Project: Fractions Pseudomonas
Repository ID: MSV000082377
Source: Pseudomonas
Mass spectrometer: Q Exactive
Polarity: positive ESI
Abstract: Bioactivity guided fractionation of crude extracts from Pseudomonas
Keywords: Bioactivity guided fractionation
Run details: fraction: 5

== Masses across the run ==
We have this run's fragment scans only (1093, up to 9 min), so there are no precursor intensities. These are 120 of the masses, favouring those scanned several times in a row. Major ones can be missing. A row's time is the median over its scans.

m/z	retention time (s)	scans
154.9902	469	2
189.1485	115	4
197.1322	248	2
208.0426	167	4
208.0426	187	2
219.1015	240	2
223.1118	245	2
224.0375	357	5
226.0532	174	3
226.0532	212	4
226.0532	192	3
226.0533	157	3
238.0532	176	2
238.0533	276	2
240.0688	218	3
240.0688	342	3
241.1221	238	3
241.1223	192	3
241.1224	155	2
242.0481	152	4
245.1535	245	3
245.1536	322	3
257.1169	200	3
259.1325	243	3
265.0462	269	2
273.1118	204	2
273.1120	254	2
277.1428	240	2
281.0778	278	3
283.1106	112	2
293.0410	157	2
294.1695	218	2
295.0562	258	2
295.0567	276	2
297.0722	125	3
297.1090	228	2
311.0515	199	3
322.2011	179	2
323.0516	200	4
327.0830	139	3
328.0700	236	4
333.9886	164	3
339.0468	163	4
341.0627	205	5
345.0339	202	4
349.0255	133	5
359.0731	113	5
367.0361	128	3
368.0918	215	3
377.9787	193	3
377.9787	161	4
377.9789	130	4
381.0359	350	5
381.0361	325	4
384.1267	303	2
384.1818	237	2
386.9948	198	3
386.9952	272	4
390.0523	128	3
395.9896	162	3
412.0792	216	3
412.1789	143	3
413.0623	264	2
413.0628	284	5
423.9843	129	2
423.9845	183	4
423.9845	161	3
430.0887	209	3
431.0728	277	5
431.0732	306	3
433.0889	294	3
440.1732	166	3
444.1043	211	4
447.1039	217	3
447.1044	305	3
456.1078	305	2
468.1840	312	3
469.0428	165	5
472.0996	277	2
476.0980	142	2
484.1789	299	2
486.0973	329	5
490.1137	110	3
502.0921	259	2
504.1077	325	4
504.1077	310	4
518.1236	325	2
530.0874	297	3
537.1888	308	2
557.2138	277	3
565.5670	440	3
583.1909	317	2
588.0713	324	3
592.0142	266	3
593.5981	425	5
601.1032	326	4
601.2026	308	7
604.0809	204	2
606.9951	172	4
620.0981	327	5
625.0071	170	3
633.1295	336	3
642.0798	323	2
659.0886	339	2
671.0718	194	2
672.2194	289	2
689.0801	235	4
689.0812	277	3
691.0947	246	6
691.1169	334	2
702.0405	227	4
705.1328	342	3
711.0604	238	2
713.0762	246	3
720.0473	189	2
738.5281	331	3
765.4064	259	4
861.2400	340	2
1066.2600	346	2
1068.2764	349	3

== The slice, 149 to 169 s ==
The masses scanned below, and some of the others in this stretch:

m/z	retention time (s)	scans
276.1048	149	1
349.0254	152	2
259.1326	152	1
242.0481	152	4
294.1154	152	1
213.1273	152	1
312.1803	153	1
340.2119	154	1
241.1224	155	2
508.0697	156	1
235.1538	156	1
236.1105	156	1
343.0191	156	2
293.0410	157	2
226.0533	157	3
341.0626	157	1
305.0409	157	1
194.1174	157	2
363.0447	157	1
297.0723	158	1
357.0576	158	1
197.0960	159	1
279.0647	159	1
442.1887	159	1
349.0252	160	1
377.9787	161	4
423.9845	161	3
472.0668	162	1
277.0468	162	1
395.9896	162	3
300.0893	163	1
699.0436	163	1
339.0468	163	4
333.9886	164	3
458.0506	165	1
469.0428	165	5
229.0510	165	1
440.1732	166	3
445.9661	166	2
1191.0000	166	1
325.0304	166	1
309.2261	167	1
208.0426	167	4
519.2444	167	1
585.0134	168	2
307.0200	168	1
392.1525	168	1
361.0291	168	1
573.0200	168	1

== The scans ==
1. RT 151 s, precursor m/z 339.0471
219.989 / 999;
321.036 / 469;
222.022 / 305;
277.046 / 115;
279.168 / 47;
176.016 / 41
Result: Ion formula probably C14H15N2O4S2+. (p = 0.61).
Peaks: 321.036 C14H13N2O3S2+ (loss of H2O); 277.046 C13H13N2OS2+ (loss of CH2O3); 222.022 C10H8NO3S+ (loss of C4H7NOS); 219.989 C10H6NOS2+ (loss of C4H9NO3); 176.016 C9H6NOS+ (loss of C5H9NO3S)

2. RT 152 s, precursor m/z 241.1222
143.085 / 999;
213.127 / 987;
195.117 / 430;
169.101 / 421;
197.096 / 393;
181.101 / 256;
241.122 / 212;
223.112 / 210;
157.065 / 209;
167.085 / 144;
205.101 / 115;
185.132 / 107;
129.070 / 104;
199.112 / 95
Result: Ion formula C16H17O2+; adduct and structure open. (p = 1.00).
Peaks: 241.122 precursor; 223.112 C16H15O+ (loss of H2O); 213.127 C15H17O+ (loss of CO); 205.101 C16H13+ (loss of 2 H2O); 199.112 C14H15O+ (loss of C2H2O); 197.096 C14H13O+ (loss of C2H4O); 195.117 C15H15+ (loss of CH2O2); 185.132 C14H17+ (loss of C2O2); 181.101 C14H13+ (loss of C2H4O2); 169.101 C13H13+ (loss of C3H4O2); 167.085 C13H11+ (loss of C3H6O2); 157.065 C11H9O+ (loss of C5H8O); 143.085 C11H11+ (loss of C5H6O2); 129.070 C10H9+ (loss of C6H8O2)

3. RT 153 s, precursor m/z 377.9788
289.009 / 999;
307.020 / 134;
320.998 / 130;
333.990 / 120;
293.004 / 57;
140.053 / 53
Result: Losses from the precursor: CO2 to 333.990. Tentative formulas, best first: C16H13BrNO3S+, score 0.25.

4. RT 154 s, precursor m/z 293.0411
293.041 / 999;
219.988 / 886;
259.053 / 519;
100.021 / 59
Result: Likely formula C13H12N2O2S2 ([M+H]+, ion C13H13N2O2S2+). (p = 0.79).
Peaks: 293.041 precursor; 259.053 C13H11N2O2S+ (loss of H2S); 219.988 C10H6NOS2+ (loss of C3H7NO); 100.021 C4H6NS+ (loss of C9H7NO2S)

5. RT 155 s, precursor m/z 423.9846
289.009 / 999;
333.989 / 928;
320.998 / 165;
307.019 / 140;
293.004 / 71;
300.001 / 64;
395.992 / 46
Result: Tentative formulas, best first: C17H15BrNO5S+, score 0.49.

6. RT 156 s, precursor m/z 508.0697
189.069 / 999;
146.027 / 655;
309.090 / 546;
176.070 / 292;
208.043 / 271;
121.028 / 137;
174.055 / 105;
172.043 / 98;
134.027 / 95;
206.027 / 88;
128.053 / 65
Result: Tentative formulas, best first: C25H18NO9S+, score 0.11.

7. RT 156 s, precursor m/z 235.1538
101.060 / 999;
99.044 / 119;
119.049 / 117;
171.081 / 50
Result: Ion formula probably C11H23O5+. (p = 0.61).
Peaks: 119.049 C8H7O+; 101.060 C5H9O2+ (loss of C6H14O3); 99.044 C5H7O2+

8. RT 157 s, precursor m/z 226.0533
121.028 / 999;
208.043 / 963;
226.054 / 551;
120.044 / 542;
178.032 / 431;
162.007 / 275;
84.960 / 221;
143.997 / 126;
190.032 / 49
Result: Likely formula C10H11NO3S ([M+H]+, ion C10H12NO3S+). (p = 0.89).
Candidates for C10H11NO3S [M+H]+, with the chance of each: OCC1N=C(c2ccccc2O)SC1O (in silico) (0.05); Oc1ccccc1C1=NC(C(O)O)CS1 (in silico) (0.04); OCC1(O)CSC(c2ccccc2O)=N1 (in silico) (0.03); other (0.88)
Peaks: 226.054 precursor; 208.043 C10H10NO2S+ (loss of H2O); 190.032 C10H8NOS+ (loss of 2 H2O); 178.032 C9H8NOS+ (loss of CH4O2); 121.028 C7H5O2+ (loss of C3H7NOS); 120.044 C7H6NO+ (loss of C3H6O2S)

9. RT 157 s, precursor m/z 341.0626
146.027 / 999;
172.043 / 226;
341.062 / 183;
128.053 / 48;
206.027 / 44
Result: Ion formula probably C14H17N2O4S2+. (p = 0.58).
Peaks: 341.062 precursor; 206.027 C10H8NO2S+ (loss of C4H9NO2S); 172.043 C7H10NO2S+ (loss of C7H7NO2S); 146.027 C5H8NO2S+ (loss of C9H9NO2S); 128.053 C6H10NS+

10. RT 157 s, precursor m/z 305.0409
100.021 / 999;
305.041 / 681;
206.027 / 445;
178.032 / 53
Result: Likely formula C14H12N2O2S2 ([M+H]+, ion C14H13N2O2S2+). (p = 0.78).
Peaks: 305.041 precursor; 206.027 C10H8NO2S+ (loss of C4H5NS); 178.032 C9H8NOS+ (loss of C5H5NOS); 100.021 C4H6NS+

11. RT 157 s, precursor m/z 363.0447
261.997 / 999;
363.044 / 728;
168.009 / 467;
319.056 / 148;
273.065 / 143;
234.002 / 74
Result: Ion formula probably C14H16N2NaO4S2+. Another ion of the same compound would help confirm this. (p = 0.59).
Peaks: 363.044 precursor; 261.997 C10H9NNaO2S2+ (loss of C4H7NO2); 234.002 C9H9NNaOS2+ (loss of C5H7NO3); 168.009 C5H7NNaO2S+ (loss of C9H9NO2S)

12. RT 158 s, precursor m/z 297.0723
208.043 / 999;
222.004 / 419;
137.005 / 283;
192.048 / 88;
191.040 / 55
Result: Ion formula probably C13H17N2O2S2+. (p = 0.84).
Peaks: 222.004 C10H8NOS2+ (loss of C3H9NO); 208.043 C10H10NO2S+ (loss of C3H7NS); 192.048 C10H10NOS+ (loss of C3H7NOS); 137.005 C7H5OS+ (loss of C6H12N2OS)

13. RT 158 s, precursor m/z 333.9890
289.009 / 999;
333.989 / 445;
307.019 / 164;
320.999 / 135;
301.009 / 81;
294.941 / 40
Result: Tentative formulas, best first: C15H13BrNOS+, score 0.30.

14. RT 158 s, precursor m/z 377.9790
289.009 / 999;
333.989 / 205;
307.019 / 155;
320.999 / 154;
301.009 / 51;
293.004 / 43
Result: Losses from the precursor: CO2 to 333.989. Tentative formulas, best first: C16H13BrNO3S+, score 0.08.

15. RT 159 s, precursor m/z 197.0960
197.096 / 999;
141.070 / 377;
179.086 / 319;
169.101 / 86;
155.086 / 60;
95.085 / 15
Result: Likely formula C14H12O ([M+H]+, ion C14H13O+). (p = 0.98).
Candidates for C14H12O [M+H]+, with the chance of each: 1-Keto-1,2,3,4-tetrahydrophenanthrene, O=C1CCCc2c1ccc1ccccc21 (0.12); 2,3-dihydro-1H-phenanthren-4-one, O=C1CCCc2ccc3ccccc3c21 (0.06); other (0.82)
Peaks: 197.096 precursor; 179.086 C14H11+ (loss of H2O); 169.101 C13H13+ (loss of CO); 155.086 C12H11+ (loss of C2H2O); 141.070 C11H9+ (loss of C3H4O)

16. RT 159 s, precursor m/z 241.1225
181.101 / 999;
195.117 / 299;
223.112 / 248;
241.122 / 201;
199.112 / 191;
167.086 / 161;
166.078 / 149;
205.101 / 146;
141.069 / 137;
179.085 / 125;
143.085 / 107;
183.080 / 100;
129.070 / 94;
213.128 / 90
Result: Ion formula C16H17O2+; adduct and structure open. (p = 1.00).
Peaks: 241.122 precursor; 223.112 C16H15O+ (loss of H2O); 213.128 C15H17O+ (loss of CO); 205.101 C16H13+ (loss of 2 H2O); 199.112 C14H15O+ (loss of C2H2O); 195.117 C15H15+ (loss of CH2O2); 183.080 C13H11O+ (loss of C3H6O); 181.101 C14H13+ (loss of C2H4O2); 179.085 C14H11+ (loss of C2H6O2); 167.086 C13H11+ (loss of C3H6O2); 166.078 C13H10+•; 143.085 C11H11+ (loss of C5H6O2); 141.069 C11H9+ (loss of C5H8O2); 129.070 C10H9+ (loss of C6H8O2)

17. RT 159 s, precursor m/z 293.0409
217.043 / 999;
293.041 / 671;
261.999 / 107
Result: Ion formula probably C13H13N2O2S2+. (p = 0.57).
Peaks: 293.041 precursor; 261.999 C12H8NO2S2+ (loss of CH5N); 217.043 C11H9N2OS+ (loss of C2H4OS)

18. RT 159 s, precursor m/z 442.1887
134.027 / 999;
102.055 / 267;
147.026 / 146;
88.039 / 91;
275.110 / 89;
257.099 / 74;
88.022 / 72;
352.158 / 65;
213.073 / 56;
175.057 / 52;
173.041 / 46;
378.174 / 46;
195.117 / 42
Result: Tentative formulas, best first: C21H32NO7S+, score 0.83. The first would be C21H31NO7S as [M+H]+. Assuming C21H32NO7S+: assigned ions: 378.174 C20H28NO4S+, 352.158 C18H26NO4S+, 275.110 C16H19O2S+, 213.073 C14H13S+, 195.117 C15H15+, 175.057 C11H11S+, 173.041 C11H9S+, 147.026 C9H7S+, 134.027 C4H8NO2S+, 102.055 C4H8NO2+, 88.039 C3H6NO2+, 88.022 C3H6NS+.

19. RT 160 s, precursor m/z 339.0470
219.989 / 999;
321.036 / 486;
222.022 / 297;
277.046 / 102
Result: Ion formula probably C14H15N2O4S2+. (p = 0.61).
Peaks: 321.036 C14H13N2O3S2+ (loss of H2O); 277.046 C13H13N2OS2+ (loss of CH2O3); 222.022 C10H8NO3S+ (loss of C4H7NOS); 219.989 C10H6NOS2+ (loss of C4H9NO3)

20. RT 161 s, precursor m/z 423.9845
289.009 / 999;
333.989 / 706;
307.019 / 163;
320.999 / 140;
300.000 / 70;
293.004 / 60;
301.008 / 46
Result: Tentative formulas, best first: C17H15BrNO5S+, score 0.49.

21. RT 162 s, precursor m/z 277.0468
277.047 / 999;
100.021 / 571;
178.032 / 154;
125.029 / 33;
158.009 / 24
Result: Ion formula probably C13H13N2OS2+. (p = 0.62).
Peaks: 277.047 precursor; 178.032 C9H8NOS+ (loss of C4H5NS); 158.009 C6H8NS2+ (loss of C7H5NO); 100.021 C4H6NS+ (loss of C9H7NOS)

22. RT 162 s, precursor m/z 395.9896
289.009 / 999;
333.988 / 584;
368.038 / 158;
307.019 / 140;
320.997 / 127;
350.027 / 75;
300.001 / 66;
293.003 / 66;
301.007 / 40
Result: No confident match or formula.

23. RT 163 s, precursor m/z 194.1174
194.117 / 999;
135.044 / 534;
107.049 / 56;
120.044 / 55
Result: Ion formula C11H16NO2+; adduct and structure open. (p = 0.99).
Peaks: 194.117 precursor; 135.044 C8H7O2+ (loss of C3H9N); 120.044 C7H6NO+ (loss of C4H10O); 107.049 C7H7O+ (loss of C4H9NO)

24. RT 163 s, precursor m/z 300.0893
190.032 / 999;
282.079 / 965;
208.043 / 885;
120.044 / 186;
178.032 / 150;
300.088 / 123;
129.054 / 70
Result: Likely formula C13H17NO5S ([M+H]+, ion C13H18NO5S+). (p = 0.90).
Peaks: 300.088 precursor; 282.079 C13H16NO4S+ (loss of H2O); 208.043 C10H10NO2S+ (loss of C3H8O3); 190.032 C10H8NOS+; 178.032 C9H8NOS+ (loss of C4H10O4); 129.054 C6H9O3+ (loss of C7H9NO2S); 120.044 C7H6NO+ (loss of C6H12O4S)

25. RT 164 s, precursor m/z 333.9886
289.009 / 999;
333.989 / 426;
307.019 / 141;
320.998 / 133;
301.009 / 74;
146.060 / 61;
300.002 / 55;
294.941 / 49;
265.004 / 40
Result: Tentative formulas, best first: C15H13BrNOS+, score 0.12.

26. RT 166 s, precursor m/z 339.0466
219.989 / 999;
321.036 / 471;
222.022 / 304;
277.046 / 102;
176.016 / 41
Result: Ion formula probably C14H15N2O4S2+. (p = 0.61).
Peaks: 321.036 C14H13N2O3S2+ (loss of H2O); 277.046 C13H13N2OS2+ (loss of CH2O3); 222.022 C10H8NO3S+ (loss of C4H7NOS); 219.989 C10H6NOS2+ (loss of C4H9NO3); 176.016 C9H6NOS+ (loss of C5H9NO3S)

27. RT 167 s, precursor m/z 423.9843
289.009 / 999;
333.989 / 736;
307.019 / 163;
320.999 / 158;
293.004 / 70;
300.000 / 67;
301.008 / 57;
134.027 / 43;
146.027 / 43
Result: Tentative formulas, best first: C17H15BrNO5S+, score 0.41.

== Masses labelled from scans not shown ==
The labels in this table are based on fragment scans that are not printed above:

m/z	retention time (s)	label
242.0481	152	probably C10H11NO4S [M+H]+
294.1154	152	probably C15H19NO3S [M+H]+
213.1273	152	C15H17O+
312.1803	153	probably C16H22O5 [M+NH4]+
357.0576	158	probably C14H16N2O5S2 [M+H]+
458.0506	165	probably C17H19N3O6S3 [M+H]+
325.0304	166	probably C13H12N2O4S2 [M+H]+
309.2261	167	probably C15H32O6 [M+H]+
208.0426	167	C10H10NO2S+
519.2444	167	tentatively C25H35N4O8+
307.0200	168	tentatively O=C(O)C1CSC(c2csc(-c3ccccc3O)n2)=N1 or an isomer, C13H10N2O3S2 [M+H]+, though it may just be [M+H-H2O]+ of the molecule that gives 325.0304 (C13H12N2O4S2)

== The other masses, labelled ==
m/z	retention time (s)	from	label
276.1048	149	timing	probably [M+H-H2O]+ of the molecule that gives 294.1154 (C15H19NO3S)
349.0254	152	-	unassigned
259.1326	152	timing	probably [M+H-2H2O]+ of the molecule that gives 312.1803 (C16H22O5)
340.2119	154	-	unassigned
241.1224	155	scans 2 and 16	C16H17O2+
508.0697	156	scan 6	unassigned
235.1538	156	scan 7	tentatively C11H23O5+
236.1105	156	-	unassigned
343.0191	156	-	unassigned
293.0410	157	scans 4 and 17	probably C13H12N2O2S2 [M+H]+
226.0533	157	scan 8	probably C10H11NO3S [M+H]+
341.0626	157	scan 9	tentatively C14H17N2O4S2+
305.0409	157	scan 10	probably C14H12N2O2S2 [M+H]+
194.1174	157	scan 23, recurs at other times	C11H16NO2+ (perhaps background, or a peak's tail)
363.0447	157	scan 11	tentatively C14H16N2NaO4S2+
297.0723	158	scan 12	tentatively C13H17N2O2S2+
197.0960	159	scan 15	probably C14H12O [M+H]+
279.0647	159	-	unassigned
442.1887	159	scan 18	unassigned
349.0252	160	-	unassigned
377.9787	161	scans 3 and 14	unassigned
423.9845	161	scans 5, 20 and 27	unassigned
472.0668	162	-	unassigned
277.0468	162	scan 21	tentatively C13H13N2OS2+
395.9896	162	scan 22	unassigned
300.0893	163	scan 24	probably C13H17NO5S [M+H]+
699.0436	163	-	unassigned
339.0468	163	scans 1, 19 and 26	tentatively C14H15N2O4S2+
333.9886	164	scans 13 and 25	unassigned
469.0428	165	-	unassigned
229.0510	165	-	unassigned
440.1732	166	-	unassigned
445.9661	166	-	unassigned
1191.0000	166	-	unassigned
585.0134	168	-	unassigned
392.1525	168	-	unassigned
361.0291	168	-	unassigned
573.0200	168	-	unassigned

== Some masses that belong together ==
- At 152 s, 2 masses probably come from one molecule, C15H19NO3S: 294.1154 [M+H]+ and 276.1048 [M+H-H2O]+.
- At 153 s, 2 masses probably come from one molecule, C16H22O5: 312.1803 [M+NH4]+ and 259.1326 [M+H-2H2O]+.